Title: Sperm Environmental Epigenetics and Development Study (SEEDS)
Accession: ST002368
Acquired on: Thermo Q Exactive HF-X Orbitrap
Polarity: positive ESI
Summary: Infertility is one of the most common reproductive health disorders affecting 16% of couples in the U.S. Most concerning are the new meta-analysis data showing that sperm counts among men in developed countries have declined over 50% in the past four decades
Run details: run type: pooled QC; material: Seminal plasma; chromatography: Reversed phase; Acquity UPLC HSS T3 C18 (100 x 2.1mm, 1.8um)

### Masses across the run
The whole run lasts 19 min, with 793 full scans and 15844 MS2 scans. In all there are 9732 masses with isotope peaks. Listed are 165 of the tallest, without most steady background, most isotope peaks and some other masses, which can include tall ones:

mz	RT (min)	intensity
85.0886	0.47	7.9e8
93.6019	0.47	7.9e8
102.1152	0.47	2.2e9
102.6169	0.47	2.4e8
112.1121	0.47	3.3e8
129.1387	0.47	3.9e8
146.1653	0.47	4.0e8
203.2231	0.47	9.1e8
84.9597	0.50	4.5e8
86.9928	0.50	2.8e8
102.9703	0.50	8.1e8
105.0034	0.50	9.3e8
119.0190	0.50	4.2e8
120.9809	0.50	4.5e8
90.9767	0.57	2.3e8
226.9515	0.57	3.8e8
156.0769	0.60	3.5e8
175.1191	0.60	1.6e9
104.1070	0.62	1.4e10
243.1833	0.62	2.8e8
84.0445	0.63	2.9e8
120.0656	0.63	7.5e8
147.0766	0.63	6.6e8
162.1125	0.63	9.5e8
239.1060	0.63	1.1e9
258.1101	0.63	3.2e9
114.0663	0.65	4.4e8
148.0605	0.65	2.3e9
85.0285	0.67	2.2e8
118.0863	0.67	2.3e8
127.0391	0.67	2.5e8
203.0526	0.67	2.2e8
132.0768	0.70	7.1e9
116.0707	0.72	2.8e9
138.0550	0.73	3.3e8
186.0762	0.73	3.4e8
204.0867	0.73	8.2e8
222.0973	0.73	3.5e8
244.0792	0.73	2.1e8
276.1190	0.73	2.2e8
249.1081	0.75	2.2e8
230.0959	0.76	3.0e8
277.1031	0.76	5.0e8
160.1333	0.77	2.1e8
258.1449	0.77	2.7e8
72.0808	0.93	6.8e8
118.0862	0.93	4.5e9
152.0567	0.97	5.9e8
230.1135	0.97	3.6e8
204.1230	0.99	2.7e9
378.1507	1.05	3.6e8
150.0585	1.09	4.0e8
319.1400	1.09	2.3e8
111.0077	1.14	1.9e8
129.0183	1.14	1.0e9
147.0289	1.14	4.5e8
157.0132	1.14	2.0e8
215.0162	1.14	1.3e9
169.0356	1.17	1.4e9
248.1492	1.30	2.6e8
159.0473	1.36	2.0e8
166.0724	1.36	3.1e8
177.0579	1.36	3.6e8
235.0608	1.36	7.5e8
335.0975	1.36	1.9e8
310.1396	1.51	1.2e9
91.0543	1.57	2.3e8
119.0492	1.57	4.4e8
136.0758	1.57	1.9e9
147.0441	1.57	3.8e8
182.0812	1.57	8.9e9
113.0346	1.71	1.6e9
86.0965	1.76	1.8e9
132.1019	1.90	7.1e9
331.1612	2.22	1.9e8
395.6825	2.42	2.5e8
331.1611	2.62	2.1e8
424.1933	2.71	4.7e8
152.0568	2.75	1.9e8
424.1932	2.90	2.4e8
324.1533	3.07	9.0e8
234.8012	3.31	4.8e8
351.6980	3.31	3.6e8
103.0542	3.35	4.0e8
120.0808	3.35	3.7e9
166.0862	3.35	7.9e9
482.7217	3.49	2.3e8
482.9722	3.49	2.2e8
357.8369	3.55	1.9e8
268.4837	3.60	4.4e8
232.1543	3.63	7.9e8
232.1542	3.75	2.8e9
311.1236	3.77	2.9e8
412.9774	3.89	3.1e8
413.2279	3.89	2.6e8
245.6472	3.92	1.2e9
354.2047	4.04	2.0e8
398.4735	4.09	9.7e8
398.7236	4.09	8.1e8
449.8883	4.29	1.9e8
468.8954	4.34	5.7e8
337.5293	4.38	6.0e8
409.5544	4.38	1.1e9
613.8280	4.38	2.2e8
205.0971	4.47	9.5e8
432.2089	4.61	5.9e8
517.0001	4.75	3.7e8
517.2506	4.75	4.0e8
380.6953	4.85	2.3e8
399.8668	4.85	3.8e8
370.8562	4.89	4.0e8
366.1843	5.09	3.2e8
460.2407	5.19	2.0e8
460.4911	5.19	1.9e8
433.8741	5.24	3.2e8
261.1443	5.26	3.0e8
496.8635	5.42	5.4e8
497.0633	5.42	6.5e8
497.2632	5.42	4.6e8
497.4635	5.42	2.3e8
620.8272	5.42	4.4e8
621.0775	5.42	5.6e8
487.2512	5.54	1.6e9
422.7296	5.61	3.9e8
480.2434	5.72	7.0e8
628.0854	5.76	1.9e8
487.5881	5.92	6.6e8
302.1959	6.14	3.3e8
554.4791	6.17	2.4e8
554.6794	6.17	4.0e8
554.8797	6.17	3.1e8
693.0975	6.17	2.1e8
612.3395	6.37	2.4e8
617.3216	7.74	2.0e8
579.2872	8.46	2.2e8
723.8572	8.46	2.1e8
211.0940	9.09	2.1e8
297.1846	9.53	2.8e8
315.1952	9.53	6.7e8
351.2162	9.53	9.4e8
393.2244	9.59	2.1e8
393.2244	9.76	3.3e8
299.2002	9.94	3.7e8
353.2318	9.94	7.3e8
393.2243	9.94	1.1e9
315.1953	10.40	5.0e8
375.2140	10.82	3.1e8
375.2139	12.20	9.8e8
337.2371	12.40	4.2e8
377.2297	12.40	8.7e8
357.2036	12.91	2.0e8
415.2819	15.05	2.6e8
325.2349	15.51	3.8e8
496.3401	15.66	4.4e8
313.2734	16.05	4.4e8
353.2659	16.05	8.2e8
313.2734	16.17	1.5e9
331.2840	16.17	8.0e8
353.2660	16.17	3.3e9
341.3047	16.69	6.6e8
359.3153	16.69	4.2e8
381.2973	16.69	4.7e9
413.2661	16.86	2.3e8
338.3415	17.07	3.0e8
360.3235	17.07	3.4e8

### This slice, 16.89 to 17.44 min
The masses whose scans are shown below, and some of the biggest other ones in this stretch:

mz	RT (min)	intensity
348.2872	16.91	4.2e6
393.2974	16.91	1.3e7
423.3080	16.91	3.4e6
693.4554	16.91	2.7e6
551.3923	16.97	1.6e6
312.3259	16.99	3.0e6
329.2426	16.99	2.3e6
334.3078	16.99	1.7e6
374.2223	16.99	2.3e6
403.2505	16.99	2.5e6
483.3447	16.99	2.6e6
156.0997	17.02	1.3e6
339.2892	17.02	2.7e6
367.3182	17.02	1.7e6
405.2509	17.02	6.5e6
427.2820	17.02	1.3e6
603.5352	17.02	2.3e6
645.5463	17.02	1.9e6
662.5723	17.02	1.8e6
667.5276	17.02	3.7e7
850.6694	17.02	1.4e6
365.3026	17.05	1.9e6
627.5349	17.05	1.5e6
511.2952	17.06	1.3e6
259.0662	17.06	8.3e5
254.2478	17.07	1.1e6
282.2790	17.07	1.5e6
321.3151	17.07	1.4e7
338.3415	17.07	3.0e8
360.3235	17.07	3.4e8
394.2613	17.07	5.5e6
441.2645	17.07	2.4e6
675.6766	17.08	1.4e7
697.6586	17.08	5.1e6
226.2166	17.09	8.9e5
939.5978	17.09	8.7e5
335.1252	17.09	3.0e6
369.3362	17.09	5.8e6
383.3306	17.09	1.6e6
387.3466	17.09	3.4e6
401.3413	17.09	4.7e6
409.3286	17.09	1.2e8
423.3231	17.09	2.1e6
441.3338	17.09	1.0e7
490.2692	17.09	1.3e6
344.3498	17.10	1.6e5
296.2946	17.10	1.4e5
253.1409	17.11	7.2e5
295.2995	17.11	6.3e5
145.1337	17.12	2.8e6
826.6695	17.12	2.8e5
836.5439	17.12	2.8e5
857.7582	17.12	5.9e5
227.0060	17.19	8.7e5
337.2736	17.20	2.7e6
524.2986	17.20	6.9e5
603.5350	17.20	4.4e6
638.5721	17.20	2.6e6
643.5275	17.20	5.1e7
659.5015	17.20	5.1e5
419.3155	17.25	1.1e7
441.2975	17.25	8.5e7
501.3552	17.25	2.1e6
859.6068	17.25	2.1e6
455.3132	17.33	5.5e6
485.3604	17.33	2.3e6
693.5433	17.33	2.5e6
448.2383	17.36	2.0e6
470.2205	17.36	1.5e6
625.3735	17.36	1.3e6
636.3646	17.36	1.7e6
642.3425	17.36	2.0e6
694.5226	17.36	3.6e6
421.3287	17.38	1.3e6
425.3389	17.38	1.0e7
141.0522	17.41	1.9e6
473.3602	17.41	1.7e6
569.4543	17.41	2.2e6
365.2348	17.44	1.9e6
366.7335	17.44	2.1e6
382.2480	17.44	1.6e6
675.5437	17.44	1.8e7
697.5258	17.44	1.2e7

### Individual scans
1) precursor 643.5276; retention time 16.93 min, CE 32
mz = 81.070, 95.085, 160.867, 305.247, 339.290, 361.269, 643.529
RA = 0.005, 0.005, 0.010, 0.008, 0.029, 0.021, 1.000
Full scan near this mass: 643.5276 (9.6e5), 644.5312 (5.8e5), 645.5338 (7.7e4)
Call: Ion C39H72NaO5+, likely [M+Na]+ of C39H72O5; structure open. Likely class: Glycerolipids.
Peak formulas, by exact mass:
81.070: C6H9+
95.085: C7H11+
305.247: C20H33O2+
339.290: C21H39O3+
643.529: C39H72NaO5+ (precursor)

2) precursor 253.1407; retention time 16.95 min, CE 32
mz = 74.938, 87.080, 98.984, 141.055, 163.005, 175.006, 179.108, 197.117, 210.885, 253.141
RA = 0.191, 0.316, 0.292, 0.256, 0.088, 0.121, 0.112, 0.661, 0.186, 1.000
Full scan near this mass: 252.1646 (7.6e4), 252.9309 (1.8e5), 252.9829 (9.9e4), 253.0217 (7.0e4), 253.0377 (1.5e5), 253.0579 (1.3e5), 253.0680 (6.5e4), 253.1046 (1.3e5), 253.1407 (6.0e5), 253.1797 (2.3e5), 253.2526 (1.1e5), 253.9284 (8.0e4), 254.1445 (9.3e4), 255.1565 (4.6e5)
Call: Best ion formula, uncertain: C12H22NaO4+. The spectrum may be mixed.
Peak formulas, by exact mass:
87.080: C5H11O+
141.055: C7H9O3+
197.117: C11H17O3+
253.141: C12H22NaO4+ (precursor)
Chance of each structure for C12H22O4 [M+Na]+:
0.40 Dodecanedioic acid, O=C(O)CCCCCCCCCCC(=O)O
0.60 not listed

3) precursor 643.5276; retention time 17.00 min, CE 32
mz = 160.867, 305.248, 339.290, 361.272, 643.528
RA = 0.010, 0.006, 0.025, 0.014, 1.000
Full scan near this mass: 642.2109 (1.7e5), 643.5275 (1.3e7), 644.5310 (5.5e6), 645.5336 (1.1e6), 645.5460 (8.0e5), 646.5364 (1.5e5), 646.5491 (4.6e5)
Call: Ion C39H72NaO5+, likely [M+Na]+ of C39H72O5; structure open. Likely class: Glycerolipids.
Peak formulas, by exact mass:
305.248: C20H33O2+
339.290: C21H39O3+
361.272: C21H38NaO3+
643.528: C39H72NaO5+ (precursor)

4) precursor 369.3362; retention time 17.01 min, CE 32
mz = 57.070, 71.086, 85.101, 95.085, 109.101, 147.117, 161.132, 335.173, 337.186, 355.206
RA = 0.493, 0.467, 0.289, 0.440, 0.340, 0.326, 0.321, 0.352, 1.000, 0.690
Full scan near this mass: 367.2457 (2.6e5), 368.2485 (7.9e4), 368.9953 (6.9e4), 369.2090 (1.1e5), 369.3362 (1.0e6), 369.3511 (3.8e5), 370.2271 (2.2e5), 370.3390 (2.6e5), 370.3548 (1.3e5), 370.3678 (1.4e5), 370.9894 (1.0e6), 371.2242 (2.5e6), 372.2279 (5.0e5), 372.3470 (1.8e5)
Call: Low-mass fragments fit 161.132 C12H17+, 147.117 C11H15+, 109.101 C8H13+, 95.085 C7H11+, 85.101 C6H13+, 71.086 C5H11+, 57.070 C4H9+.

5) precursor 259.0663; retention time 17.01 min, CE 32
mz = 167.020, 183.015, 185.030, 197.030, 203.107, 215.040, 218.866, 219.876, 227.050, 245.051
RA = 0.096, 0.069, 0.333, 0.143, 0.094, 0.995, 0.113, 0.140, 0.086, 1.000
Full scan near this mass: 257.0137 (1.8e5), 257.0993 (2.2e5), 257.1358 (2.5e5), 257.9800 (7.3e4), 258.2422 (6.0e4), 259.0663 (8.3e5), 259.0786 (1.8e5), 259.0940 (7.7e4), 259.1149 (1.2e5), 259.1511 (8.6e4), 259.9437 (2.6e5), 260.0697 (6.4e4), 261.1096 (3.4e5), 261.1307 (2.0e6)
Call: Tentative formulas, best first: C8H19O5S2+ 0.09.

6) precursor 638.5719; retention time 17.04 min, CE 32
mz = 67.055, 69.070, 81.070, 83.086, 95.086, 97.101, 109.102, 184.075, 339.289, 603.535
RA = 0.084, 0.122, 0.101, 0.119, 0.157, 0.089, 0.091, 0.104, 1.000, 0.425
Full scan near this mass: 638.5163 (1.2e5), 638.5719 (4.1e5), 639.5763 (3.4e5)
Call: Appears at about the same time as scan 1, and the two masses fit one molecule, C39H72O5, as [M+Na]+ there and [M+NH4]+ here. Fragments are those of a diacylglycerol. Mass fits DG 18:1_18:1, C39H72O5, as [M+NH4]+. Double-bond positions are not determined.
Peak formulas, by exact mass:
67.055: C5H7+
69.070: C5H9+
81.070: C6H9+
83.086: C6H11+
95.086: C7H11+
97.101: C7H13+
109.102: C8H13+
339.289: C21H39O3+
603.535: C39H71O4+

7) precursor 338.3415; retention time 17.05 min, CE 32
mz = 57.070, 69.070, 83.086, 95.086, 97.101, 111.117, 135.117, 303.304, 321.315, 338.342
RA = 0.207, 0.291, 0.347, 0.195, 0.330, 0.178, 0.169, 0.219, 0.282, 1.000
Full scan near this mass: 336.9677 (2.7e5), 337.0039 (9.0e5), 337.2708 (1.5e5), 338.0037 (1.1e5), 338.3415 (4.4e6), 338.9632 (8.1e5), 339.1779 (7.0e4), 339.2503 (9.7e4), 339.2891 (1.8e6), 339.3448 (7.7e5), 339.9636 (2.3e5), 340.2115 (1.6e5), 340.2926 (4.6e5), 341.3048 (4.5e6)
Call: The ion is C22H44NO+. Likely class: Fatty Acyls. May be an in-source fragment.
Peak formulas, by exact mass:
57.070: C4H9+
69.070: C5H9+
83.086: C6H11+
95.086: C7H11+
97.101: C7H13+
111.117: C8H15+
135.117: C10H15+
303.304: C22H39+
321.315: C22H41O+
338.342: C22H44NO+ (precursor)

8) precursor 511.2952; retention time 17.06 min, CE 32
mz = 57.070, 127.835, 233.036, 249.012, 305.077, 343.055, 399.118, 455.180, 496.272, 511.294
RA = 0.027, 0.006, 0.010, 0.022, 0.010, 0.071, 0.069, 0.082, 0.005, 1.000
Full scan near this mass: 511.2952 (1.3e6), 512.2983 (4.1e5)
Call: The ion is C29H45NaO4P+. This ion alone may not settle the call.

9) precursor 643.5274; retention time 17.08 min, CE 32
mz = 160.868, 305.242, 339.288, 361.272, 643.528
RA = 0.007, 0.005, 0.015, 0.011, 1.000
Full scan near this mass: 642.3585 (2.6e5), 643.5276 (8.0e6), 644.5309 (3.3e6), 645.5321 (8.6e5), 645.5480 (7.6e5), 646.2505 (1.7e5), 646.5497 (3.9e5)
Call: Comes out with scan 6, and the two masses fit one molecule, C39H72O5, as [M+NH4]+ there and [M+Na]+ here. The ion is then C39H72NaO5+.
Peak formulas, by exact mass:
339.288: C19H40NaO3+
361.272: C21H38NaO3+
643.528: C39H72NaO5+ (precursor)

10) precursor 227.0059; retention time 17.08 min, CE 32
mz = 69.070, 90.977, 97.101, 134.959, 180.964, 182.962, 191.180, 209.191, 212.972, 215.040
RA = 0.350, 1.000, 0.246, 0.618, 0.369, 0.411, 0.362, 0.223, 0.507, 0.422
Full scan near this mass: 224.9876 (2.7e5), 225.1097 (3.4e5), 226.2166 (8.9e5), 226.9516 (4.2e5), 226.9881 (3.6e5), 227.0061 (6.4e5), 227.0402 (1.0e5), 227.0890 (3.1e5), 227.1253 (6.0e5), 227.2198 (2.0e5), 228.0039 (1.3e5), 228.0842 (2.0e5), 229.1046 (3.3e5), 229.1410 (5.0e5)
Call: Likely inorganic or metal-containing ion. A better scan would help confirm this. The spectrum may be mixed.

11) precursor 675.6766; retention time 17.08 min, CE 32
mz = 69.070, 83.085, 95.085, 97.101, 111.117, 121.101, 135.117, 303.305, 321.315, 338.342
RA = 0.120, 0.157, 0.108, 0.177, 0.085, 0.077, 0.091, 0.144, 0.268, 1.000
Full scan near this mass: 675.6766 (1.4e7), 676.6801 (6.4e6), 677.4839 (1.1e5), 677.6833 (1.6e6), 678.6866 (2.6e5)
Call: The ion is C44H87N2O2+. Likely class: Fatty Acyls.
Peak formulas, by exact mass:
69.070: C5H9+
83.085: C6H11+
95.085: C7H11+
97.101: C7H13+
111.117: C8H15+
121.101: C9H13+
135.117: C10H15+
303.305: C22H39+
321.315: C22H41O+
338.342: C22H44NO+

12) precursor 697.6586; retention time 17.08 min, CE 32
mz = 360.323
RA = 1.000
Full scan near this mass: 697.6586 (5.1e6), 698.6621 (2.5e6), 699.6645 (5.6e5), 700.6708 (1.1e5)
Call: The ion is C44H86N2NaO2+. This ion alone may not settle the call.
Peak formulas, by exact mass:
360.323: C22H43NNaO+

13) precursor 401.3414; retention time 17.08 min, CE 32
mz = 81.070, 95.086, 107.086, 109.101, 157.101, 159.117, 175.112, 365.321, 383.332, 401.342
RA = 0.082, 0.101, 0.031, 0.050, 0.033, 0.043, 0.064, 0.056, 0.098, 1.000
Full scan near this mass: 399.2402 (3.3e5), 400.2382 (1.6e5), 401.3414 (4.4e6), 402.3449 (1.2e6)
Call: [M+H]+ of 7-Oxocholesterol (C27H44O2); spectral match. C(C)(C)CCCC(C)C1CCC2C3C(=O)C=C4CC(O)CCC4(C)C3CCC12C No standard was run, so an isomer is possible. Belongs to Lipids and lipid-like molecules > Steroids and steroid derivatives.
Peak formulas, by exact mass:
81.070: C6H9+
95.086: C7H11+
107.086: C8H11+
109.101: C8H13+
157.101: C12H13+
159.117: C12H15+
175.112: C12H15O+
365.321: C27H41+
383.332: C27H43O+
401.342: C27H45O2+ (precursor)

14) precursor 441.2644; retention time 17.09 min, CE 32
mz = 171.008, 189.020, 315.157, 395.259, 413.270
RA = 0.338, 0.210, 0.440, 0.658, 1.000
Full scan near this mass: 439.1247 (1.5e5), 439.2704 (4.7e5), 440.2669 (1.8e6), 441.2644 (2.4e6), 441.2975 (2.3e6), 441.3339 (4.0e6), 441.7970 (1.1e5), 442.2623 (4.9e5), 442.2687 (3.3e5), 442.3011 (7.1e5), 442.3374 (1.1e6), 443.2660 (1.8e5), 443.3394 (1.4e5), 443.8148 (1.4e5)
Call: Neutral losses: CO to 413.270, CH2O2 to 395.259. The spectrum may be mixed.

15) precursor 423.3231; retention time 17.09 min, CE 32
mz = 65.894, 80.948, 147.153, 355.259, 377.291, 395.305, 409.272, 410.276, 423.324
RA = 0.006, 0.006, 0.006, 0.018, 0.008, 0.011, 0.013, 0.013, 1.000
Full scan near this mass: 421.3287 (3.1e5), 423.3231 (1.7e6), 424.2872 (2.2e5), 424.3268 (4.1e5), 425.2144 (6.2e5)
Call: Comes out with scan 13, and together they fit one molecule, C27H44O2, as [M+H]+ there and [M+Na]+ here. That would make the ion C27H44NaO2+.

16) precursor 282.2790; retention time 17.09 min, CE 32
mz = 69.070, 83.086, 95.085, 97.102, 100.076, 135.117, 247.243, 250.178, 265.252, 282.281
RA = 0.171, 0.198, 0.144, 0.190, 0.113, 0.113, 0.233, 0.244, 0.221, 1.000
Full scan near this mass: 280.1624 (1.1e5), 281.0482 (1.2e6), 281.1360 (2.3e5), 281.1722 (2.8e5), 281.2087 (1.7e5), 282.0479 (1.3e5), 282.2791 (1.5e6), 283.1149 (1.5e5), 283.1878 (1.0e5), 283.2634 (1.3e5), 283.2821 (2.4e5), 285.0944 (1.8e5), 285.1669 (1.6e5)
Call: The ion is C18H36NO+. Likely class: Fatty Acyls.
Peak formulas, by exact mass:
69.070: C5H9+
83.086: C6H11+
95.085: C7H11+
97.102: C7H13+
100.076: C5H10NO+
135.117: C10H15+
247.243: C18H31+
265.252: C18H33O+
282.281: C18H36NO+ (precursor)

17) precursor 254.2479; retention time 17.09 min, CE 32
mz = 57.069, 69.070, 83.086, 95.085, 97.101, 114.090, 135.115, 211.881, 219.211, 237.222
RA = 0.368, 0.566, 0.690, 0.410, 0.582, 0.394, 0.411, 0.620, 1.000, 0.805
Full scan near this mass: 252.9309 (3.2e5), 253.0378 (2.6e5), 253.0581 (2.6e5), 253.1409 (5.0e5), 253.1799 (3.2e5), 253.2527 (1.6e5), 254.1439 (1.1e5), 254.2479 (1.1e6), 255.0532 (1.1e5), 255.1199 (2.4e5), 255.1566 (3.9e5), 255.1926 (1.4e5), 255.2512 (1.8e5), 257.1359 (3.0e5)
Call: Neutral losses: NH3 to 237.222, H2O + NH3 to 219.211. Tentative formulas, best first: C16H32NO+ 0.65. Under C16H32NO+: peaks explained: 237.222 C16H29O+, 219.211 C16H27+, 97.101 C7H13+, 83.086 C6H11+, 69.070 C5H9+, 57.069 C4H9+.

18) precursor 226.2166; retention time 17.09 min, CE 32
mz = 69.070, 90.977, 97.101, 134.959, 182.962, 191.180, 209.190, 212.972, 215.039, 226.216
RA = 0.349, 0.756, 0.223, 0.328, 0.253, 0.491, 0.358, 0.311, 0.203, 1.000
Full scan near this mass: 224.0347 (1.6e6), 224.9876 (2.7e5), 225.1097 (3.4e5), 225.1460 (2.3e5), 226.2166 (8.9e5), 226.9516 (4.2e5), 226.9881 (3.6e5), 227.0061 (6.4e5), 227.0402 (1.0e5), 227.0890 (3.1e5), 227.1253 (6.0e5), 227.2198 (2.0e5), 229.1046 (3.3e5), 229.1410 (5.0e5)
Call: Best ion formula, uncertain: C14H28NO+. The call may need more than this one scan.
Peak formulas, by exact mass:
69.070: C5H9+
97.101: C7H13+
191.180: C14H23+
209.190: C14H25O+
226.216: C14H28NO+ (precursor)

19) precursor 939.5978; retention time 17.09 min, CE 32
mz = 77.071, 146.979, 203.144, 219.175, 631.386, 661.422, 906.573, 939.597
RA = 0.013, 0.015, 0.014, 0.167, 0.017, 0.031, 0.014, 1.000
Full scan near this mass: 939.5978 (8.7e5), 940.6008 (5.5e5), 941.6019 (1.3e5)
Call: [M+Na]+ of C56H84O10; best candidate, uncertain: CC(C)(C)c1cc(CCC(=O)OCC(CO)(COC(=O)CCc2cc(C(C)(C)C)c(O)c(C(C)(C)C)c2)COC(=O)CCc2cc(C(C)(C)C)c(O)c(C(C)(C)C)c2)cc(C(C)(C)C)c1O.
Peak formulas, by exact mass:
219.175: C15H23O+
631.386: C36H55O9+
661.422: C43H58NaO4+
939.597: C56H84NaO10+ (precursor)
Chance of each structure for C56H84O10 [M+Na]+:
0.63 CC(C)(C)c1cc(CCC(=O)OCC(CO)(COC(=O)CCc2cc(C(C)(C)C)c(O)c(C(C)(C)C)c2)COC(=O)CCc2cc(C(C)(C)C)c(O)c(C(C)(C)C)c2)cc(C(C)(C)C)c1O
0.37 not listed

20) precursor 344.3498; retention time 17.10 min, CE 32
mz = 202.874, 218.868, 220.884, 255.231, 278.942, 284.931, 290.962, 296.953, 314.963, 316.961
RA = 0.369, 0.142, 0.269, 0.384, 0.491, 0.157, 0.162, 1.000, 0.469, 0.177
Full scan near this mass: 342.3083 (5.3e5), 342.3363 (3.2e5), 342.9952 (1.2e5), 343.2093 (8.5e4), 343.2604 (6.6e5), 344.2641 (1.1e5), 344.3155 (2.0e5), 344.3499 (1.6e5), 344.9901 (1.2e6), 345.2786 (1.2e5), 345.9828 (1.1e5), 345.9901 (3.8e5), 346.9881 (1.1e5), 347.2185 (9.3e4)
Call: Not annotated. The spectrum may be mixed.

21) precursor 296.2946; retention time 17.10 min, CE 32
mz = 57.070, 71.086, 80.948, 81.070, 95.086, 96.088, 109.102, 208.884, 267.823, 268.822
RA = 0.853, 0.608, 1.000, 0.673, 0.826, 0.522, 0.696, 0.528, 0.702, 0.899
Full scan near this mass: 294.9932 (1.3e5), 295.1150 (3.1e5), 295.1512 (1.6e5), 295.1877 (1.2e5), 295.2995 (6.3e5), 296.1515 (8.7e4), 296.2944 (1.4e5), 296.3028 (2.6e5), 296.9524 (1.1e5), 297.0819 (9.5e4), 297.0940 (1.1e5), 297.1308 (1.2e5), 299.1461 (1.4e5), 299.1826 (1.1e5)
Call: Low-mass fragments fit 109.102 C8H13+, 95.086 C7H11+, 81.070 C6H9+, 71.086 C5H11+, 57.070 C4H9+. The spectrum may be mixed.

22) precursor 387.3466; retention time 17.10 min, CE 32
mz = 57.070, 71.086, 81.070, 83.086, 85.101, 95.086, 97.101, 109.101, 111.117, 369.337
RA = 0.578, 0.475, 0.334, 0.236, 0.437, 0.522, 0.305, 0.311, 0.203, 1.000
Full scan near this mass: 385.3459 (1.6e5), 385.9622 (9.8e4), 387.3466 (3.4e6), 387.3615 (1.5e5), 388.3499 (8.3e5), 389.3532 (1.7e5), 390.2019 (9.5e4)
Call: A weak lead: MG 20:0, C23H46O4, [M+H]+.
Peak formulas, by exact mass:
57.070: C4H9+
71.086: C5H11+
81.070: C6H9+
83.086: C6H11+
85.101: C6H13+
95.086: C7H11+
97.101: C7H13+
109.101: C8H13+
111.117: C8H15+
369.337: C23H45O3+

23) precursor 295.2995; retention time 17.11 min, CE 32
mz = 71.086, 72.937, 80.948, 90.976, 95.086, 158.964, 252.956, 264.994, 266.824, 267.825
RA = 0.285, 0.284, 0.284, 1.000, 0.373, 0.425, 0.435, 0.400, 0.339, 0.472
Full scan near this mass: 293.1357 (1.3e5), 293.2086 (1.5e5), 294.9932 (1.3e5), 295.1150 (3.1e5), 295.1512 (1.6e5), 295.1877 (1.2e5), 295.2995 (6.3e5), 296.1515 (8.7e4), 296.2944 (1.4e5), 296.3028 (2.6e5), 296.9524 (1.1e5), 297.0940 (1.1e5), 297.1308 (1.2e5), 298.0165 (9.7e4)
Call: Best ion formula, uncertain: C20H39O+. A better scan would help confirm this. Some main peaks are unassigned, so the spectrum may be mixed. The spectrum may be mixed.

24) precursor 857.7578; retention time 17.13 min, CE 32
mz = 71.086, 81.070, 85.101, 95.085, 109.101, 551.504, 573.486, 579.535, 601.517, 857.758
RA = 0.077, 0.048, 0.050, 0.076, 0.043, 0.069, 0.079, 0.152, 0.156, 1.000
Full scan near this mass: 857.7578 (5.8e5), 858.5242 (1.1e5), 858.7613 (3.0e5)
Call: Best ion formula, uncertain: C53H102NaO6+.
Peak formulas, by exact mass:
71.086: C5H11+
81.070: C6H9+
85.101: C6H13+
95.085: C7H11+
109.101: C8H13+
551.504: C35H67O4+
573.486: C35H66NaO4+
601.517: C37H70NaO4+
857.758: C53H102NaO6+ (precursor)

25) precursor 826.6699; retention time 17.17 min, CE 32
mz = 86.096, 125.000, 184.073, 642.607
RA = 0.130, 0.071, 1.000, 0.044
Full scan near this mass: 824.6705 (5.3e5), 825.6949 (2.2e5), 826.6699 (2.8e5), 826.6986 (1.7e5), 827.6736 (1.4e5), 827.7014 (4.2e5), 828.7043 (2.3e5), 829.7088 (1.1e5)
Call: Ion C48H93NO7P+, likely [M+H]+ of C48H92NO7P; structure open. Likely class: Glycerophospholipids. A better scan would help confirm this.
Peak formulas, by exact mass:
86.096: C5H12N+
125.000: C2H6O4P+
184.073: C5H15NO4P+

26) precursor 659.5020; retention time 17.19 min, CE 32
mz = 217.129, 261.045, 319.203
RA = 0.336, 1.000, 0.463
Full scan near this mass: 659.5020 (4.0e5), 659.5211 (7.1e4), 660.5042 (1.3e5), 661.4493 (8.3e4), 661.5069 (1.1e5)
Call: Comes out with scan 6, and the two masses fit one molecule, C39H72O5, as [M+NH4]+ there and [M+K]+ here. That would make the ion C39H72KO5+.

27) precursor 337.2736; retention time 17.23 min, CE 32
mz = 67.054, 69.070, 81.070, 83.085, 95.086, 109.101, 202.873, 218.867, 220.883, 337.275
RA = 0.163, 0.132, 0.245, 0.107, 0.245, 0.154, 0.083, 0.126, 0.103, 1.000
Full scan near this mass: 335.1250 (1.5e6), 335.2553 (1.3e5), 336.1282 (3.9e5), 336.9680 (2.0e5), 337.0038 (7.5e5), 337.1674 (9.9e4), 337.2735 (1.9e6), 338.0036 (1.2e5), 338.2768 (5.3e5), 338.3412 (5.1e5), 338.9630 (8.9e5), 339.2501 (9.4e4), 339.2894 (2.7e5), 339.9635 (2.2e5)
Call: Probably MG 18:2, C21H38O4, as [M+H-H2O]+.
Peak formulas, by exact mass:
67.054: C5H7+
69.070: C5H9+
81.070: C6H9+
83.085: C6H11+
95.086: C7H11+
109.101: C8H13+
337.275: C21H37O3+ (precursor)

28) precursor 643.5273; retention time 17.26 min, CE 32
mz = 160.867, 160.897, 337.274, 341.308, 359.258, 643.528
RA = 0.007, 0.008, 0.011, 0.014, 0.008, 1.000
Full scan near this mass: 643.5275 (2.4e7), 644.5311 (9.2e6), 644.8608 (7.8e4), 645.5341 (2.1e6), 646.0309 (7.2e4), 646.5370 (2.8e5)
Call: This mass peaks at the same time as that of scan 6, and together they fit one molecule, C39H72O5, as [M+NH4]+ there and [M+Na]+ here. So this ion is probably C39H72NaO5+.

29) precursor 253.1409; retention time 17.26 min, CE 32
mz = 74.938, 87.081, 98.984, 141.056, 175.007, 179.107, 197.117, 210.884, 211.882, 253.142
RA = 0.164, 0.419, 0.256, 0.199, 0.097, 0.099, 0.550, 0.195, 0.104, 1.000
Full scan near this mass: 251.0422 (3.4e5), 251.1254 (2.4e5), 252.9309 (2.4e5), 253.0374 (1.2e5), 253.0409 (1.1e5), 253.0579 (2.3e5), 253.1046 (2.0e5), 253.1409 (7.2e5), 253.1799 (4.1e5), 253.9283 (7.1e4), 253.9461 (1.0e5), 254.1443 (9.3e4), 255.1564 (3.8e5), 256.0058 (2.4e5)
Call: Best ion formula, uncertain: C12H22NaO4+. The spectrum may be mixed.
Peak formulas, by exact mass:
87.081: C5H11O+
141.056: C7H9O3+
179.107: C11H15O2+
197.117: C11H17O3+
253.142: C12H22NaO4+ (precursor)
Chance of each structure for C12H22O4 [M+Na]+:
0.39 Dodecanedioic acid, O=C(O)CCCCCCCCCCC(=O)O
0.61 not listed

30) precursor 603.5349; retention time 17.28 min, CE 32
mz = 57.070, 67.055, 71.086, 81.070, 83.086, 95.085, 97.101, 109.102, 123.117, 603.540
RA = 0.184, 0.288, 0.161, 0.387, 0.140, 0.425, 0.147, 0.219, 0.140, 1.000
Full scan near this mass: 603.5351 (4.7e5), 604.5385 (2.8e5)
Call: This mass peaks at the same time as that of scan 6, and together they fit one molecule, C39H72O5, as [M+NH4]+ there and [M+H-H2O]+ here. Without that clue: Tentative formulas, best first: C39H71O4+ 0.89. Top candidate: [M+H]+ of C39H70O4. Under C39H71O4+: fragment formulas: 123.117 C9H15+, 109.102 C8H13+, 97.101 C7H13+, 95.085 C7H11+, 83.086 C6H11+, 81.070 C6H9+, 71.086 C5H11+, 67.055 C5H7+, 57.070 C4H9+.

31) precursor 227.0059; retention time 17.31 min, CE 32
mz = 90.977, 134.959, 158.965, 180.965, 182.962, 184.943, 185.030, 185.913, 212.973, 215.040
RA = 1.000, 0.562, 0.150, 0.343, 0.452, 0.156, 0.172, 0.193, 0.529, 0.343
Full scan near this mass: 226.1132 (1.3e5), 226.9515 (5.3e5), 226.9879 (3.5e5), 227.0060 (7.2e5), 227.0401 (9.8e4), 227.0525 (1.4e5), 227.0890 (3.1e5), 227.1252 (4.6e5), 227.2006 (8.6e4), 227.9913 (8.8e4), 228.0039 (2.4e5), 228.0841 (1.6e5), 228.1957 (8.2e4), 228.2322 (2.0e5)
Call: Likely inorganic or metal-containing ion. The spectrum may be mixed.

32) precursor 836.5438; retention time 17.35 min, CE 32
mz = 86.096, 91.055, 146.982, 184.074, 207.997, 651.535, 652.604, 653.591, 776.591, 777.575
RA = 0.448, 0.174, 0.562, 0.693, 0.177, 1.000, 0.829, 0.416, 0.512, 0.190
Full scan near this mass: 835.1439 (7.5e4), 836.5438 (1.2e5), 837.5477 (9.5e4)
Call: Low-mass fragments fit 91.055 C7H7+, 86.096 C5H12N+. Commonly read as 91.055 (benzyl or tropylium), though other structures fit.

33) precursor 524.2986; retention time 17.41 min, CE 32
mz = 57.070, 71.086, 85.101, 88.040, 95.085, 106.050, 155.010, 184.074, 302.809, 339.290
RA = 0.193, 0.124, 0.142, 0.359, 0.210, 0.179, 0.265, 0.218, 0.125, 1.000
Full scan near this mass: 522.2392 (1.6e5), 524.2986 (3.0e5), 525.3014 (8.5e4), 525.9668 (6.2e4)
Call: Ion C24H47NO9P+, likely [M+H]+ of C24H46NO9P; structure open. Likely class: Glycerophospholipids.
Peak formulas, by exact mass:
57.070: C4H9+
71.086: C5H11+
85.101: C6H13+
88.040: C3H6NO2+
95.085: C7H11+
106.050: C3H8NO3+
155.010: C3H8O5P+
184.074: C5H15NO4P+
339.290: C21H39O3+

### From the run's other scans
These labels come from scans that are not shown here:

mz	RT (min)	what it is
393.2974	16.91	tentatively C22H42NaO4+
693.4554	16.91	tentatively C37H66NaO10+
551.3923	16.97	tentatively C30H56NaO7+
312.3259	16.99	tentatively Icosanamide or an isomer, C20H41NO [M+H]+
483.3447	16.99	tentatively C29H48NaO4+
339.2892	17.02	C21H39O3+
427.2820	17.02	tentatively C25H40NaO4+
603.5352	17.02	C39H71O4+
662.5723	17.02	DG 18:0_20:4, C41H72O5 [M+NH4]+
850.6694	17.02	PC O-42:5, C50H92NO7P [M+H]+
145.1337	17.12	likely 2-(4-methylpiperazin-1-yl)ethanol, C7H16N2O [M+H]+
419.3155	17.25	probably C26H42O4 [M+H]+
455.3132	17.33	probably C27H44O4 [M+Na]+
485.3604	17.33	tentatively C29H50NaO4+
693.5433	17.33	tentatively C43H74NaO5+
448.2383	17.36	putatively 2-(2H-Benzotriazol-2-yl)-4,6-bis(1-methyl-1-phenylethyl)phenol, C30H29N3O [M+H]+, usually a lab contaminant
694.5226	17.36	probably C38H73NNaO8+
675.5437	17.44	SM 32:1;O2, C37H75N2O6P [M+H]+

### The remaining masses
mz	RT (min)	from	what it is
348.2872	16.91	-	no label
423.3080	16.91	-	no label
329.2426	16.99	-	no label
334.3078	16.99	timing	probably [M+Na]+ of the molecule that gives 312.3259 (tentatively Icosanamide or an isomer)
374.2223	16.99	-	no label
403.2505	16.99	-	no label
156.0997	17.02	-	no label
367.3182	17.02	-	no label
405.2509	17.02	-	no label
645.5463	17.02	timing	probably [M+H]+ of the molecule that gives 662.5723 (DG 18:0_20:4)
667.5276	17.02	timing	probably [M+Na]+ of the molecule that gives 662.5723 (DG 18:0_20:4)
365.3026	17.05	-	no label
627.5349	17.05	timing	probably [M+H-H2O]+ of the molecule that gives 662.5723 (DG 18:0_20:4)
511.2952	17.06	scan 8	probably C29H45NaO4P+
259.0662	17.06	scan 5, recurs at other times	no label (perhaps background, or a peak's tail)
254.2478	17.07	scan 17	no label
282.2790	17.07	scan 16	C18H36NO+
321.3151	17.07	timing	probably [M+H-NH3]+ of the molecule that gives 338.3415 (C22H43NO)
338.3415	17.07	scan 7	C22H44NO+, which with 360.3235 and 321.3151 fits [M+H]+ of C22H43NO
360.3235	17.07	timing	probably [M+Na]+ of the molecule that gives 338.3415 (C22H43NO)
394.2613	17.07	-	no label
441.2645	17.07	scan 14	no label
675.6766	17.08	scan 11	C44H87N2O2+
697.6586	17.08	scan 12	probably C44H86N2NaO2+
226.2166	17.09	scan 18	tentatively C14H28NO+
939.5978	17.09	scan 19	tentatively CC(C)(C)c1cc(CCC(=O)OCC(CO)(COC(=O)CCc2cc(C(C)(C)C)c(O)c(C(C)(C)C)c2)COC(=O)CCc2cc(C(C)(C)C)c(O)c(C(C)(C)C)c2)cc(C(C)(C)C)c1O, C56H84O10 [M+Na]+, usually a lab contaminant
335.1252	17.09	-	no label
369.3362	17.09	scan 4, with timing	probably [M+H-H2O]+ of the molecule that gives 387.3466 (tentatively MG 20:0)
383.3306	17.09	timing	probably [M+H-H2O]+ of the molecule that gives 401.3413 (putatively 7-Oxocholesterol)
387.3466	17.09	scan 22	tentatively MG 20:0, C23H46O4 [M+H]+
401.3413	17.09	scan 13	putatively 7-Oxocholesterol, C27H44O2 [M+H]+
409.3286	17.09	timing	probably [M+Na]+ of the molecule that gives 387.3466 (tentatively MG 20:0)
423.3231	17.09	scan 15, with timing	probably [M+Na]+ of the molecule that gives 401.3413 (putatively 7-Oxocholesterol)
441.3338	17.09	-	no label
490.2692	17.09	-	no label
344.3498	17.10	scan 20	no label
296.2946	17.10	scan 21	no label
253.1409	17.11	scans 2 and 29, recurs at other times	tentatively C12H22NaO4+ (the spectrum may be mixed) (perhaps background, or a peak's tail)
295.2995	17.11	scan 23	tentatively C20H39O+ (the spectrum may be mixed)
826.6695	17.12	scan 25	probably C48H92NO7P [M+H]+
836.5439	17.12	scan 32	no label
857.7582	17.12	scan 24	tentatively C53H102NaO6+
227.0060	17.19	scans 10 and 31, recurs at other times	probably an inorganic or metal-containing ion (perhaps background, or a peak's tail)
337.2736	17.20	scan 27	likely MG 18:2, C21H38O4 [M+H-H2O]+
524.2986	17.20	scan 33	probably C24H46NO9P [M+H]+
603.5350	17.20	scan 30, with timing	probably [M+H-H2O]+ of the molecule that gives 638.5721 (DG 18:1_18:1)
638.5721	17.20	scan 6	DG 18:1_18:1, C39H72O5 [M+NH4]+
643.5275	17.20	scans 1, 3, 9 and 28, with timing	probably [M+Na]+ of the molecule that gives 638.5721 (DG 18:1_18:1)
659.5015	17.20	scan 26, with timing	probably [M+K]+ of the molecule that gives 638.5721 (DG 18:1_18:1)
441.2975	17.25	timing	probably [M+Na]+ of the molecule that gives 419.3155 (C26H42O4)
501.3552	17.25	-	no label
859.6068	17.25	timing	probably [2M+Na]+ of the molecule that gives 419.3155 (C26H42O4)
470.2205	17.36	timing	probably [M+Na]+ of the molecule that gives 448.2383 (C30H29N3O), usually a lab contaminant
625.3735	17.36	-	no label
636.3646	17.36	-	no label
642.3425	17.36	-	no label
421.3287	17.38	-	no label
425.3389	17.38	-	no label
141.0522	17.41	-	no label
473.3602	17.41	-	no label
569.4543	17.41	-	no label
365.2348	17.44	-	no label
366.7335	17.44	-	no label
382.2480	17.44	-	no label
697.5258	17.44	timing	probably [M+Na]+ of the molecule that gives 675.5437 (SM 32:1;O2)

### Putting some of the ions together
- At 16.99 min, 2 masses probably come from one molecule, tentatively Icosanamide or an isomer (C20H41NO): 312.3259 [M+H]+ and 334.3078 [M+Na]+.
- At 17.02 min, 4 masses probably come from one molecule, DG 18:0_20:4 (C41H72O5): 662.5723 [M+NH4]+, 645.5463 [M+H]+, 667.5276 [M+Na]+ and 627.5349 [M+H-H2O]+.
- At 17.07 min, 3 masses probably come from one molecule, C22H43NO: 338.3415 [M+H]+, 360.3235 [M+Na]+ and 321.3151 [M+H-NH3]+.
- At 17.09 min, 3 masses probably come from one molecule, putatively 7-Oxocholesterol (C27H44O2): 401.3413 [M+H]+, 423.3231 [M+Na]+ and 383.3306 [M+H-H2O]+.
- At 17.09 min, 3 masses probably come from one molecule, tentatively MG 20:0 (C23H46O4): 387.3466 [M+H]+, 409.3286 [M+Na]+ and 369.3362 [M+H-H2O]+.
- At 17.20 min, 4 masses probably come from one molecule, DG 18:1_18:1 (C39H72O5): 638.5721 [M+NH4]+, 643.5275 [M+Na]+, 659.5015 [M+K]+ and 603.5350 [M+H-H2O]+.
- At 17.25 min, 3 masses probably come from one molecule, C26H42O4: 419.3155 [M+H]+, 441.2975 [M+Na]+ and 859.6068 [2M+Na]+.
- At 17.36 min, 2 masses probably come from one molecule, putatively 2-(2H-Benzotriazol-2-yl)-4,6-bis(1-methyl-1-phenylethyl)phenol (C30H29N3O), usually a lab contaminant: 448.2383 [M+H]+ and 470.2205 [M+Na]+.
- At 17.44 min, 2 masses probably come from one molecule, SM 32:1;O2 (C37H75N2O6P): 675.5437 [M+H]+ and 697.5258 [M+Na]+.